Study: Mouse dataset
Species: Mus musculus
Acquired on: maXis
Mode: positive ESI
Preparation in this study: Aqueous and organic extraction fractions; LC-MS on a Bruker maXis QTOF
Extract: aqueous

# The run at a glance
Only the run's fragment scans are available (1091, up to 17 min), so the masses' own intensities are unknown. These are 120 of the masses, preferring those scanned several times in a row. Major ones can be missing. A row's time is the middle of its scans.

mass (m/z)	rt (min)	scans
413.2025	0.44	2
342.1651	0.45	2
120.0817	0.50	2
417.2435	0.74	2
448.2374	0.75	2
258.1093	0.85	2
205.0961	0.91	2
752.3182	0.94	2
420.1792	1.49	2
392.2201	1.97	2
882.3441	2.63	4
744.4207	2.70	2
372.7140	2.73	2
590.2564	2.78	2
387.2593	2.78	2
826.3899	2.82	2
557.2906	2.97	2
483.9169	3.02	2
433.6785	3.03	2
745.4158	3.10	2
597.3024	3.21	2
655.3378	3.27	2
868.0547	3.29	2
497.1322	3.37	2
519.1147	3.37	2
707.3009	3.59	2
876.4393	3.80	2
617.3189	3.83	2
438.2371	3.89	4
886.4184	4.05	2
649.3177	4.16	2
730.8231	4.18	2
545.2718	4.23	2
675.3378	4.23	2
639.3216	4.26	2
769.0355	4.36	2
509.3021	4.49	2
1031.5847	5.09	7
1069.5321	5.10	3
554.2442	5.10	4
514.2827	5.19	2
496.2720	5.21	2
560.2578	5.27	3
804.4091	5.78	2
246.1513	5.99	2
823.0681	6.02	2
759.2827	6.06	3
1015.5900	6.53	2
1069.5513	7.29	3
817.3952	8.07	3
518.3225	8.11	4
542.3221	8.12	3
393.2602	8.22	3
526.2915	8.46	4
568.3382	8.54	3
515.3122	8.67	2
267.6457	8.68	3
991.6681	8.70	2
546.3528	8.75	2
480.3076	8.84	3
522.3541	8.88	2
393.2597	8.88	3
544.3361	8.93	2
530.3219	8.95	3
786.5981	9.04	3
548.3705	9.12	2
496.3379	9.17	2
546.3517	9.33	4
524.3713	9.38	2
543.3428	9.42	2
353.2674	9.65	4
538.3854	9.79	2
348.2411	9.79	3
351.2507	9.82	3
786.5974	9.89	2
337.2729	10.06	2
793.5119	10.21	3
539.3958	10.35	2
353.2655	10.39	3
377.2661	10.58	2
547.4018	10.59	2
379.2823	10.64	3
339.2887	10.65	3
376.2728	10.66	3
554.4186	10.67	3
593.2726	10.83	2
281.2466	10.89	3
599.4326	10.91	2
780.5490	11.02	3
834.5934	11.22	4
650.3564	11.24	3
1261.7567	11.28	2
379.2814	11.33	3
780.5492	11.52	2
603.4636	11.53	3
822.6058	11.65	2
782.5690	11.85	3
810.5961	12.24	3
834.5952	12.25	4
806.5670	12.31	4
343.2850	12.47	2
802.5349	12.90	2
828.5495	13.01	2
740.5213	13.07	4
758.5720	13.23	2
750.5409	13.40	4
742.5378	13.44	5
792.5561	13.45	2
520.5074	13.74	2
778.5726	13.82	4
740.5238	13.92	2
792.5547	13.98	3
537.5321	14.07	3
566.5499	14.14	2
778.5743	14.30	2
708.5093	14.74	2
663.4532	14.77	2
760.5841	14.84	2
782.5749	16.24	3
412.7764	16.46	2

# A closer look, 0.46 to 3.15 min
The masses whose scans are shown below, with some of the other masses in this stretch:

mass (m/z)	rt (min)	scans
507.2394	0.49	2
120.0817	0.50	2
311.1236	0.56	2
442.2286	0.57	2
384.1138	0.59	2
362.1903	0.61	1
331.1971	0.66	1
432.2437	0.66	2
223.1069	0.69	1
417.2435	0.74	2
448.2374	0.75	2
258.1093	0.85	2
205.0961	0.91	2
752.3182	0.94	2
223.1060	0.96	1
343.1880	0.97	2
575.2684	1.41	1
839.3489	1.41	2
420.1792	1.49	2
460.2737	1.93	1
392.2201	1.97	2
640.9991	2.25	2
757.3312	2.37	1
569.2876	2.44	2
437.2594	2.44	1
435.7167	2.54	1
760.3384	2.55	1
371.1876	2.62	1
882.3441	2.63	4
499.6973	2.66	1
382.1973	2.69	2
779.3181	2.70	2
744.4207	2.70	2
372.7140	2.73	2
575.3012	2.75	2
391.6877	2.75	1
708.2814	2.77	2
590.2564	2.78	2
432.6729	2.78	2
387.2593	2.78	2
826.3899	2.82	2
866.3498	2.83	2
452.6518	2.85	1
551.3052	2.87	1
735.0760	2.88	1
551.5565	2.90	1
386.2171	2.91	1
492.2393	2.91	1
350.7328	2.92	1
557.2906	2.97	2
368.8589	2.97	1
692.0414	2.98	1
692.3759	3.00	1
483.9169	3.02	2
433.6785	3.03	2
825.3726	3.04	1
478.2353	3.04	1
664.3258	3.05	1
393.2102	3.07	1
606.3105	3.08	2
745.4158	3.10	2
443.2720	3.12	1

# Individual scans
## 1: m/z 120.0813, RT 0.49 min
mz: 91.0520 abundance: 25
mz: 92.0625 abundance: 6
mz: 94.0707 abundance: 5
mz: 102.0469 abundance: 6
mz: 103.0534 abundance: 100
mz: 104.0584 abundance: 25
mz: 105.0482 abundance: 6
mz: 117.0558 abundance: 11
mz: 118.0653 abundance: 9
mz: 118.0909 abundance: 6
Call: Composition C8H10N+; not identified further. This scan alone may not settle the call.

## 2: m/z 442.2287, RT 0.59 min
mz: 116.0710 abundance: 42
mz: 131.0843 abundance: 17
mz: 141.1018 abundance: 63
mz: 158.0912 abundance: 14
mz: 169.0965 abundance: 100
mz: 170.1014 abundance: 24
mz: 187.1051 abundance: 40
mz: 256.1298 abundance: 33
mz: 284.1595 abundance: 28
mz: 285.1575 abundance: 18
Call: Likely formula C19H31N5O7 ([M+H]+, ion C19H32N5O7+). This scan alone may not settle the call.
Possible structures for C19H31N5O7 [M+H]+ (probability): CC(N)C(=O)NC(CO)C(=O)N1CCCC1C(=O)NC(C)C(=O)N1CCCC1C(=O)O (in silico) 0.09 | CC(NC(=O)C1CCCN1C(=O)C(C)NC(=O)C(N)CO)C(=O)N1CCCC1C(=O)O (in silico) 0.05 | something else 0.86

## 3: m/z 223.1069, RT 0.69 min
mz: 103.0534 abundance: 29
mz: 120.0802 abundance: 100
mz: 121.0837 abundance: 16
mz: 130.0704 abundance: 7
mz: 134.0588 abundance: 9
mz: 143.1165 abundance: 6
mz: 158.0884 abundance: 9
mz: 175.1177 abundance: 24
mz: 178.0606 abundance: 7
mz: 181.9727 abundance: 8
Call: Peaks explained: 134.0588 C8H8NO+, 120.0802 C8H10N+, 103.0534 C8H7+. Likely formula C11H14N2O3 ([M+H]+, ion C11H15N2O3+).

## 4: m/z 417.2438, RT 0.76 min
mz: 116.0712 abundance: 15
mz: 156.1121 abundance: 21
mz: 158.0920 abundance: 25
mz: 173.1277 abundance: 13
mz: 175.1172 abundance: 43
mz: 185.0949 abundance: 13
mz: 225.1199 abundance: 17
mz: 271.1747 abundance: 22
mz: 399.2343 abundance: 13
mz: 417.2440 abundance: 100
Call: Neutral losses: H2O to 399.2343. Best ion formula, uncertain: C17H33N6O6+.
Possible structures for C17H32N6O6 [M+H]+ (probability): glutamylisoleucylarginine, CCC(C)C(NC(=O)C(N)CCC(=O)O)C(=O)NC(CCCN=C(N)N)C(=O)O 0.23 | CC(C)CC(NC(=O)CCC(N)C(=O)O)C(=O)NC(CCCN=C(N)N)C(=O)O 0.11 | glutamylleucylarginine, CC(C)CC(NC(=O)C(N)CCC(=O)O)C(=O)NC(CCCN=C(N)N)C(=O)O 0.03 | something else 0.63

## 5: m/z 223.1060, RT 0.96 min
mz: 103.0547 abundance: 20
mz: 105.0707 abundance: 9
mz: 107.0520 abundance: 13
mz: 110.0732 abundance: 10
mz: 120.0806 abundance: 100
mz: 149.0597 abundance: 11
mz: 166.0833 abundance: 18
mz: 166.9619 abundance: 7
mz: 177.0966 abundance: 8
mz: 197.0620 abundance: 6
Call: Fragment formulas: 149.0597 C9H9O2+, 120.0806 C8H10N+, 103.0547 C8H7+. Best ion formula, uncertain: C11H15N2O3+.
Possible structures for C11H14N2O3 [M+H]+ (probability): Glycyl-phenylalanine, NCC(=O)NC(Cc1ccccc1)C(=O)O 0.38 | something else 0.62

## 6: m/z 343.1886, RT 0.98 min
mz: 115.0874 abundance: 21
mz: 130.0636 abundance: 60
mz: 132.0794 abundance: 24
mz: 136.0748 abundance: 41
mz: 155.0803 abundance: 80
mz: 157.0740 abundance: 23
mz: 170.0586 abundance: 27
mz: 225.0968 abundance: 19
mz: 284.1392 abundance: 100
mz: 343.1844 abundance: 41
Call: Small ions: 132.0794 C9H10N+.

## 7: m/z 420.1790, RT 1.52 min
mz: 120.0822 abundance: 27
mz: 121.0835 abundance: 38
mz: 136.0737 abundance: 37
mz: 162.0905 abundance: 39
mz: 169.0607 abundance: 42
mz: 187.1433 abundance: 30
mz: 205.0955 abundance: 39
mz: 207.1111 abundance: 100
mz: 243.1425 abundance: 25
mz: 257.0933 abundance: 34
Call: No confident match or formula.

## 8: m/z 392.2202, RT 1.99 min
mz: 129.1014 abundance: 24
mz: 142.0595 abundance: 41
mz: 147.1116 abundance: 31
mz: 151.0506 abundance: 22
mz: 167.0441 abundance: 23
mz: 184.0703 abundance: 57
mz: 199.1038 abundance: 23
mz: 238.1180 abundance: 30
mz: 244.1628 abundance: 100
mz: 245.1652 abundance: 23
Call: Small ions: 147.1116 C6H15N2O2+.

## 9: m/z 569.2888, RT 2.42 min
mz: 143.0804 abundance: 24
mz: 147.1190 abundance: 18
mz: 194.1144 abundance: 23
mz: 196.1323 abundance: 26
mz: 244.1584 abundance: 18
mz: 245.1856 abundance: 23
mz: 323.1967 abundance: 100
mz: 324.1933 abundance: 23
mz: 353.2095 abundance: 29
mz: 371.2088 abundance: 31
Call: Neutral losses: C12H20O10 to 245.1856. Small ions: 143.0804 C6H11N2O2+.

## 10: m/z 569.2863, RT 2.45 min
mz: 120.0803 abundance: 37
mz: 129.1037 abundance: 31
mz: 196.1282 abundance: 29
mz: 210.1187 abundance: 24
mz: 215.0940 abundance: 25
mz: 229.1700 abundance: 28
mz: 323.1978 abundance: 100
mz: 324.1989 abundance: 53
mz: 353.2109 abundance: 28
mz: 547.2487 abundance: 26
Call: Small ions: 120.0803 C8H10N+. Often a marker: 120.0803 (phenylalanine immonium); isomers are possible.

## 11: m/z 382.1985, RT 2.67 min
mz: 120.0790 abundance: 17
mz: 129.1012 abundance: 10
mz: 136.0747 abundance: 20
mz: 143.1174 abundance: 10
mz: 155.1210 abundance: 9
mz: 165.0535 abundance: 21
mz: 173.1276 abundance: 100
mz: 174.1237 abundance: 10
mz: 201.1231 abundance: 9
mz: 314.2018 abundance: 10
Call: Likely formula C18H27N3O6 ([M+H]+, ion C18H28N3O6+). This scan alone may not settle the call.
Possible structures for C18H27N3O6 [M+H]+ (probability): Ser-Leu-Tyr, CC(C)CC(NC(=O)C(N)CO)C(=O)NC(Cc1ccc(O)cc1)C(=O)O 0.12 | CC(C)CC(NC(=O)C(O)CN)C(=O)NC(Cc1ccc(O)cc1)C(=O)O 0.06 | Ser-Ile-Tyr, CCC(C)C(NC(=O)C(N)CO)C(=O)NC(Cc1ccc(O)cc1)C(=O)O 0.06 | Leu-Ser-Tyr, CC(C)CC(N)C(=O)NC(CO)C(=O)NC(Cc1ccc(O)cc1)C(=O)O 0.06 | Thr-Val-Tyr, CC(C)C(NC(=O)C(N)C(C)O)C(=O)NC(Cc1ccc(O)cc1)C(=O)O 0.05 | something else 0.65

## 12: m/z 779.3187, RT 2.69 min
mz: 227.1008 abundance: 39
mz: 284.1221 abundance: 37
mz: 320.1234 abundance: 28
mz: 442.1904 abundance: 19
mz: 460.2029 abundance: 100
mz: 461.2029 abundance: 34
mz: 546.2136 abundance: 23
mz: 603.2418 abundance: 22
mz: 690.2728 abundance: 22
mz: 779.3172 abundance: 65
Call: Fragments: 690.2728 C30H40N7O12+, 284.1221 C12H18N3O5+. Best ion formula, uncertain: C33H47N8O14+.
Possible structures for C33H46N8O14 [M+H]+ (probability): CC(NC(=O)C(CO)NC(=O)CNC(=O)C(CCC(=O)O)NC(=O)C1CCCN1C(=O)C(CC(=O)O)NC(=O)CNC(=O)C(N)Cc1ccccc1)C(=O)O (in silico) 0.15 | something else 0.85

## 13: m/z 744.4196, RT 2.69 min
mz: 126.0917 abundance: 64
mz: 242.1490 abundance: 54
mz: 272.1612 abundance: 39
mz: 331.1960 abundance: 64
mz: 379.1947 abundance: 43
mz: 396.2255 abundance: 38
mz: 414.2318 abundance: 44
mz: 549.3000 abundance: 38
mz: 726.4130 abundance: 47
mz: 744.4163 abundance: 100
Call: Assigned product ions: 726.4130 C46H55F3NO3+, 549.3000 C37H41O4+, 272.1612 C15H21F3N+, 126.0917 C7H12NO+. Formula only (level 4): C46H56F3NO4, [M+H]+.

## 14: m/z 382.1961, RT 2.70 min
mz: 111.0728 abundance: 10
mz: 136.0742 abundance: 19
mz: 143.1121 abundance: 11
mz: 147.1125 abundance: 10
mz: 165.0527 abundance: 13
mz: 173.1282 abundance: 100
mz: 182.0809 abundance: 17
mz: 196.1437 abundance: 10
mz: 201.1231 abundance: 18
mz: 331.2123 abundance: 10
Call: Assigned ions: 201.1231 C9H17N2O3+, 196.1437 C10H18N3O+, 182.0809 C9H12NO3+, 173.1282 C8H17N2O2+, 147.1125 C6H15N2O2+. Likely formula C18H27N3O6 ([M+H]+, ion C18H28N3O6+).
Possible structures for C18H27N3O6 [M+H]+ (probability): Ser-Leu-Tyr, CC(C)CC(NC(=O)C(N)CO)C(=O)NC(Cc1ccc(O)cc1)C(=O)O 0.15 | CC(C)CC(NC(=O)C(O)CN)C(=O)NC(Cc1ccc(O)cc1)C(=O)O 0.08 | Ser-Ile-Tyr, CCC(C)C(NC(=O)C(N)CO)C(=O)NC(Cc1ccc(O)cc1)C(=O)O 0.07 | Leu-Ser-Tyr, CC(C)CC(N)C(=O)NC(CO)C(=O)NC(Cc1ccc(O)cc1)C(=O)O 0.07 | Thr-Val-Tyr, CC(C)C(NC(=O)C(N)C(C)O)C(=O)NC(Cc1ccc(O)cc1)C(=O)O 0.07 | something else 0.56

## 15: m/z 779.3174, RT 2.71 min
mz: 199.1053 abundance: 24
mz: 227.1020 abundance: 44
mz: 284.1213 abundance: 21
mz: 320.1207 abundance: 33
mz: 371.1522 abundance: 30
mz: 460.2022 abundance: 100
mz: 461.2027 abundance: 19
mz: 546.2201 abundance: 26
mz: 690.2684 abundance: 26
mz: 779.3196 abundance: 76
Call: Best ion formula, uncertain: C33H47N8O14+.
Possible structures for C33H46N8O14 [M+H]+ (probability): CC(NC(=O)C(CO)NC(=O)CNC(=O)C(CCC(=O)O)NC(=O)C1CCCN1C(=O)C(CC(=O)O)NC(=O)CNC(=O)C(N)Cc1ccccc1)C(=O)O (in silico) 0.15 | something else 0.85

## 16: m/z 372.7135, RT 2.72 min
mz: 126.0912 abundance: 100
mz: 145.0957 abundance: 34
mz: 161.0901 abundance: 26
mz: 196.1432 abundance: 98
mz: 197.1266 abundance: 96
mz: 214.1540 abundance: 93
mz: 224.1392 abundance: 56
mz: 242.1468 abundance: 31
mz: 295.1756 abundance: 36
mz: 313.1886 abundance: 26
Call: Small ions: 126.0912 C7H12NO+.

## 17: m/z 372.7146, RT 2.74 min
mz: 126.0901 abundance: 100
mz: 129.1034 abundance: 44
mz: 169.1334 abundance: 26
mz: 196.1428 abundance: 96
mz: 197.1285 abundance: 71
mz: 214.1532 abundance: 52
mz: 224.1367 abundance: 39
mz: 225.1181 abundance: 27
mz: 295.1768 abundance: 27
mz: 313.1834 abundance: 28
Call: Small ions: 169.1334 C9H17N2O+.

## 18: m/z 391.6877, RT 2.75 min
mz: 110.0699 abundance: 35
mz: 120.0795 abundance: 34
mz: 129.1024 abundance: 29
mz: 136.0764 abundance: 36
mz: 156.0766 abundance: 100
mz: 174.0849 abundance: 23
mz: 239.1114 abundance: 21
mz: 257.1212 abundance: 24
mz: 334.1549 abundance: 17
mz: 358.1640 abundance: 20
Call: Small ions: 129.1024 C6H13N2O+, 120.0795 C8H10N+. Often a marker: 120.0795 (phenylalanine immonium); isomers are possible.

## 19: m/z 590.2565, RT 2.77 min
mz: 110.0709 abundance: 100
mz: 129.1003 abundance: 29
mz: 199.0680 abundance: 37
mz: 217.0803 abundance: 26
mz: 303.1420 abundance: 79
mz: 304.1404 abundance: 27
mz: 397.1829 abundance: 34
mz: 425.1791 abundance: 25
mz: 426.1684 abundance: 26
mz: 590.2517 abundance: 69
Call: Likely formula C26H35N7O9 ([M+H]+, ion C26H36N7O9+). This scan alone may not settle the call.
Possible structures for C26H35N7O9 [M+H]+ (probability): CC(NC(=O)C(CO)NC(=O)C(N)CCC(=O)O)C(=O)NC(Cc1cnc[nH]1)C(=O)NC(Cc1ccccc1)C(=O)O (in silico) 0.17 | something else 0.83

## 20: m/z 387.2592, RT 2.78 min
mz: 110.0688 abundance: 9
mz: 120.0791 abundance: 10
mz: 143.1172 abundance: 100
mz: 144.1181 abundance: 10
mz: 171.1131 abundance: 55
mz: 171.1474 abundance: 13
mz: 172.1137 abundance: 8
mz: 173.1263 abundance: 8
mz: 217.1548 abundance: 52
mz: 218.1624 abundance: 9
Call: Fragments: 217.1548 C10H21N2O3+, 171.1131 C8H15N2O2+, 143.1172 C7H15N2O+. Likely formula C18H34N4O5 ([M+H]+, ion C18H35N4O5+). Class: Polypeptides.
Possible structures for C18H34N4O5 [M+H]+ (probability): CC(N)C(=O)NC(C(=O)NC(C(=O)NC(C(=O)O)C(C)C)C(C)C)C(C)C (in silico) 0.16 | something else 0.84

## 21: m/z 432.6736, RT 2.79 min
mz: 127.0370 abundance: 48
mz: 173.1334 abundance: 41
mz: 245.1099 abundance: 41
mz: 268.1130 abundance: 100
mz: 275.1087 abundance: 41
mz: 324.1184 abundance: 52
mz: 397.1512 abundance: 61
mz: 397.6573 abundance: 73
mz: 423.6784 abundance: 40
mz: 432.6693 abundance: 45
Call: No annotation.

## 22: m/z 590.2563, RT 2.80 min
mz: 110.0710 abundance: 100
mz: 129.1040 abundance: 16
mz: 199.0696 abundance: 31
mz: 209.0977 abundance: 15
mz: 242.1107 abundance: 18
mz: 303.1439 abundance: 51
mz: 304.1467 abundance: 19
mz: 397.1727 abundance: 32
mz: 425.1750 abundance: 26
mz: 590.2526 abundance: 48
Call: Likely formula C26H35N7O9 ([M+H]+, ion C26H36N7O9+). This scan alone may not settle the call.
Possible structures for C26H35N7O9 [M+H]+ (probability): CC(NC(=O)C(CO)NC(=O)C(N)CCC(=O)O)C(=O)NC(Cc1cnc[nH]1)C(=O)NC(Cc1ccccc1)C(=O)O (in silico) 0.17 | something else 0.83

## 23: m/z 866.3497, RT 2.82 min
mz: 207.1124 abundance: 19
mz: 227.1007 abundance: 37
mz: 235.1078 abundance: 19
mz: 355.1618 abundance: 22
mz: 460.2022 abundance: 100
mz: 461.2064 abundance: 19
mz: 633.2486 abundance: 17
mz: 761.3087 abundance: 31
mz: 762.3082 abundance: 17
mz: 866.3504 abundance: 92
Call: Peaks explained: 761.3087 C33H45N8O13+, 235.1078 C12H15N2O3+, 207.1124 C11H15N2O2+. Best ion formula, uncertain: C36H52N9O16+.

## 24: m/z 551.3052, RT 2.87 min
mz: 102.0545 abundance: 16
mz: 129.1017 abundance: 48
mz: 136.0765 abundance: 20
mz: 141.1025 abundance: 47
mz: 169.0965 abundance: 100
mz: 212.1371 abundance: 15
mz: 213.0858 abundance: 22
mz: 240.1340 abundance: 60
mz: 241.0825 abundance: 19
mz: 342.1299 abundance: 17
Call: Small ions: 141.1025 C7H13N2O+, 102.0545 C4H8NO2+.

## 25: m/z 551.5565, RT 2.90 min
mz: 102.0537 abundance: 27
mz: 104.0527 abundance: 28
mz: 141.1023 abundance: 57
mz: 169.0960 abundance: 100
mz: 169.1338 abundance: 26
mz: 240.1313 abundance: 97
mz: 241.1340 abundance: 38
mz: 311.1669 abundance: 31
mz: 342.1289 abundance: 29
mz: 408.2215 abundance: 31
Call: Small ions: 169.1338 C9H17N2O+, 141.1023 C7H13N2O+, 102.0537 C4H8NO2+.

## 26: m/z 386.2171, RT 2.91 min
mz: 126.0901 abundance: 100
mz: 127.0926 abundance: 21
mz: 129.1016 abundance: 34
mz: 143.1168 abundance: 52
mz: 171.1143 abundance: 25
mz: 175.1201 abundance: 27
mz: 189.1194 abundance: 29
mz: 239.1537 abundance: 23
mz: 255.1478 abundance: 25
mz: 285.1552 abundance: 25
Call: Unknown.

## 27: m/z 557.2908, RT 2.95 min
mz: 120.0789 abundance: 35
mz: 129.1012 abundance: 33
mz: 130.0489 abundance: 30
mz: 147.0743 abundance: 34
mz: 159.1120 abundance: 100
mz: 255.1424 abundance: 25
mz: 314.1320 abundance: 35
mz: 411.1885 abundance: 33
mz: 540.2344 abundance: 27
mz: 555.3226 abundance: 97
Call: Small ions: 130.0489 C5H8NO3+.

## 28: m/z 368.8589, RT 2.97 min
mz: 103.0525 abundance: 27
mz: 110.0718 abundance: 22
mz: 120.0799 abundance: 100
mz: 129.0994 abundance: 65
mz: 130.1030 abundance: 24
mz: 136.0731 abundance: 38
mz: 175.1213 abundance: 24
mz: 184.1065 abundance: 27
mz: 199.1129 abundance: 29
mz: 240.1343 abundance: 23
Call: Small ions: 120.0799 C8H10N+. Often a marker: 120.0799 (phenylalanine immonium); isomers are possible.

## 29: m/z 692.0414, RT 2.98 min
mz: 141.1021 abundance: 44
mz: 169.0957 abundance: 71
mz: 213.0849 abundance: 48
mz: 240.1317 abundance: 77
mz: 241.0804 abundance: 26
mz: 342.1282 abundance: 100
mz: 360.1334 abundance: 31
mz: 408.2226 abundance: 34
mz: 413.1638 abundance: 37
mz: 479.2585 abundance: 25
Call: Small ions: 141.1021 C7H13N2O+.

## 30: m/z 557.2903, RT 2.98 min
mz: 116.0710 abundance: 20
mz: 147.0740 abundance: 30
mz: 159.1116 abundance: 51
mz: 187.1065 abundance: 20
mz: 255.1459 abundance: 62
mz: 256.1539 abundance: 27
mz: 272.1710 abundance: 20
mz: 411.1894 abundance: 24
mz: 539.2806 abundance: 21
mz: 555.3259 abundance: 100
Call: Neutral losses: H2O to 539.2806. Small ions: 116.0710 C5H10NO2+.

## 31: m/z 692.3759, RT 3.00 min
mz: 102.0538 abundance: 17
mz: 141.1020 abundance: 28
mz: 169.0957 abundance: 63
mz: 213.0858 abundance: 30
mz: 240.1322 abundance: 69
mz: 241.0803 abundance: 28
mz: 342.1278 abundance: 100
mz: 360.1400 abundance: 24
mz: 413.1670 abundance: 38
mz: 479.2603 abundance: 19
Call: Small ions: 141.1020 C7H13N2O+, 102.0538 C4H8NO2+.

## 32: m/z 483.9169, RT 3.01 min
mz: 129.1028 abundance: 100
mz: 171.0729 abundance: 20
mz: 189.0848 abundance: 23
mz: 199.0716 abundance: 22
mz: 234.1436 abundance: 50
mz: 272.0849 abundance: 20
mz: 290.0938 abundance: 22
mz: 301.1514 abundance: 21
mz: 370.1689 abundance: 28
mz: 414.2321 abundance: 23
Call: Not annotated.

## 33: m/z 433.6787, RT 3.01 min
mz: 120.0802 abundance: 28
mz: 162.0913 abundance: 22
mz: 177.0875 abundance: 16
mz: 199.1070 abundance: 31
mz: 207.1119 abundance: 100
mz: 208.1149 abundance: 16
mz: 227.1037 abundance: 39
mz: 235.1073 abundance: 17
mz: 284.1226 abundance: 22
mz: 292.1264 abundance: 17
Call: Small ions: 120.0802 C8H10N+. Often a marker: 120.0802 (phenylalanine immonium); isomers are possible.

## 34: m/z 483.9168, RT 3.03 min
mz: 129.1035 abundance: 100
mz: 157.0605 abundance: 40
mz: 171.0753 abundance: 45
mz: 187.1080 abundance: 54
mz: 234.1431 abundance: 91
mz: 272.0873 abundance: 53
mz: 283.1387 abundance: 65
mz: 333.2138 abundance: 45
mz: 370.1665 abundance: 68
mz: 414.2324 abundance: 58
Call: Small ions: 171.0753 C7H11N2O3+.

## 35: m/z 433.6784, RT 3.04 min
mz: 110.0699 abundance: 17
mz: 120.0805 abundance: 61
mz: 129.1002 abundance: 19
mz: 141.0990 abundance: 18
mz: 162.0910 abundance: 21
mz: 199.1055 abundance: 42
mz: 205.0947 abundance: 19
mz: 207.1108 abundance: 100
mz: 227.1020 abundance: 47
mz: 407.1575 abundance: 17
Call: Small ions: 120.0805 C8H10N+. Often a marker: 120.0805 (phenylalanine immonium); isomers are possible.

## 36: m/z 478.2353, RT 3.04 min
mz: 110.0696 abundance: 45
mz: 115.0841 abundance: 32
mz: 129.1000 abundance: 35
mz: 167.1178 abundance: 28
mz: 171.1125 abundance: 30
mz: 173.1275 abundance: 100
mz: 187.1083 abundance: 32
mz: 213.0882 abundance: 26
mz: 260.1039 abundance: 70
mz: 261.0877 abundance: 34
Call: Small ions: 167.1178 C9H15N2O+.

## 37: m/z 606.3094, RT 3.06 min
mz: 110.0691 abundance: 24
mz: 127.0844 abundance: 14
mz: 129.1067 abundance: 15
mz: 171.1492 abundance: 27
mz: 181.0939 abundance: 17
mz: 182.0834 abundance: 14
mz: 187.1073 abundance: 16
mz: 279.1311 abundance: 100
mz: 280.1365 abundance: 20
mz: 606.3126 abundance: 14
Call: Likely formula C29H43N5O9 ([M+H]+, ion C29H44N5O9+). This scan alone may not settle the call.
Possible structures for C29H43N5O9 [M+H]+ (probability): CC(C)C(N)C(=O)NC(C(=O)NC(CCC(=O)O)C(=O)N1CCCC1C(=O)NC(Cc1ccc(O)cc1)C(=O)O)C(C)C (in silico) 0.12 | CC(C)CC(NC(=O)C(C)(C)N)C(=O)NC(CCC(=O)O)C(=O)N1CCCC1C(=O)NC(Cc1ccc(O)cc1)C(=O)O (in silico) 0.03 | something else 0.85

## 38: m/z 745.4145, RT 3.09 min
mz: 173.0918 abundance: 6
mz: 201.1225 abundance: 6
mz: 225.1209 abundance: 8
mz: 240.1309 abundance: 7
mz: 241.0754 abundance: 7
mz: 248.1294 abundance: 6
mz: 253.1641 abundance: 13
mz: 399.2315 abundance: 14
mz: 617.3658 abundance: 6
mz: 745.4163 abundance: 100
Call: Candidate ion formulas, none certain: C42H57N4O8+, score 0.10.

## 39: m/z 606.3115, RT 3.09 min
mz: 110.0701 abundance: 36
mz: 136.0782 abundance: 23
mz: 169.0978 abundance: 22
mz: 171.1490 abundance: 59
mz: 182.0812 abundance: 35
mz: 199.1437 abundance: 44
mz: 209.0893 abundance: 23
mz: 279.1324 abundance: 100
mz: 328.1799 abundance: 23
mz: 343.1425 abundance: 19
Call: Best ion formula, uncertain: C29H44N5O9+.

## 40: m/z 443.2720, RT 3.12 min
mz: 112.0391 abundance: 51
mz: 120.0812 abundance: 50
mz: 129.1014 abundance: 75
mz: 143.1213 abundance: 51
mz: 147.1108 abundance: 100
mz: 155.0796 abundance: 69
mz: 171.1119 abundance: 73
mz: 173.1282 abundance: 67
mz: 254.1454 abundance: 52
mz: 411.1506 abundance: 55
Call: Small ions: 120.0812 C8H10N+, 112.0391 C5H6NO2+. Often a marker: 120.0812 (phenylalanine immonium); isomers are possible.

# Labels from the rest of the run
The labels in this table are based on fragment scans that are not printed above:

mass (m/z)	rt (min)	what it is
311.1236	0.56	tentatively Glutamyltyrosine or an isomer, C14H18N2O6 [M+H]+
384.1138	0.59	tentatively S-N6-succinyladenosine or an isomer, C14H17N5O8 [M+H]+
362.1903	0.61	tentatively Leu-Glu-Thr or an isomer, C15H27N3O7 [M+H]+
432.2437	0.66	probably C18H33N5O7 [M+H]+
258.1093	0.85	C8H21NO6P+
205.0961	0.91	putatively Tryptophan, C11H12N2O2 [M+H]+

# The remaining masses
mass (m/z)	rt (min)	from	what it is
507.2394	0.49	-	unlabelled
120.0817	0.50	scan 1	probably C8H10N+
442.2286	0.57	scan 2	probably C19H31N5O7 [M+H]+
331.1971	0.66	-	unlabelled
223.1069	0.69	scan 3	probably C11H14N2O3 [M+H]+
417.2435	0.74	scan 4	tentatively C17H33N6O6+
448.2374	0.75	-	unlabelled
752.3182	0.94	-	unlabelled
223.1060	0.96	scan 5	tentatively C11H15N2O3+
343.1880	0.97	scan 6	unlabelled
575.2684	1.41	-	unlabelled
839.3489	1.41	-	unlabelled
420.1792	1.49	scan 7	unlabelled
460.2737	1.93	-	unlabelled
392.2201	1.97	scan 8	unlabelled
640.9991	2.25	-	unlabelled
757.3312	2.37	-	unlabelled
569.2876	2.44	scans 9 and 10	unlabelled
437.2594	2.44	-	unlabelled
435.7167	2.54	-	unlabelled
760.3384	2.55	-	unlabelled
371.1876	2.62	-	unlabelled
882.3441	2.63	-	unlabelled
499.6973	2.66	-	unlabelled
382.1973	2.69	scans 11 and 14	probably C18H27N3O6 [M+H]+
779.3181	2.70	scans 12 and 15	tentatively C33H47N8O14+
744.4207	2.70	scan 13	probably C46H56F3NO4 [M+H]+
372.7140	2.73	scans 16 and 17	unlabelled
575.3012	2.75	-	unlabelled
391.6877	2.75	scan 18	unlabelled
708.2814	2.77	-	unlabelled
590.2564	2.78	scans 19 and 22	probably C26H35N7O9 [M+H]+
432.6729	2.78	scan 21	unlabelled
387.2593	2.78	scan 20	probably C18H34N4O5 [M+H]+
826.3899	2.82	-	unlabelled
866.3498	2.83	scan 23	tentatively C36H52N9O16+
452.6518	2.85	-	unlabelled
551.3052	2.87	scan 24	unlabelled
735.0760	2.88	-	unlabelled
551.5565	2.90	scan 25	unlabelled
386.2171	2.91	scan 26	unlabelled
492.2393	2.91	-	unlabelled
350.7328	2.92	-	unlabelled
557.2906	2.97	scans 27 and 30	unlabelled
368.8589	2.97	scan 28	unlabelled
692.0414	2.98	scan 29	unlabelled
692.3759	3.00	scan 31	unlabelled
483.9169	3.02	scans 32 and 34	unlabelled
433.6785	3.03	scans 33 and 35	unlabelled
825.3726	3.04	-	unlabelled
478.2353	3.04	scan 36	unlabelled
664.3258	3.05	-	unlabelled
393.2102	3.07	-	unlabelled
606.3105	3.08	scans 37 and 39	probably C29H43N5O9 [M+H]+
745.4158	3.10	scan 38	unlabelled
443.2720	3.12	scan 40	unlabelled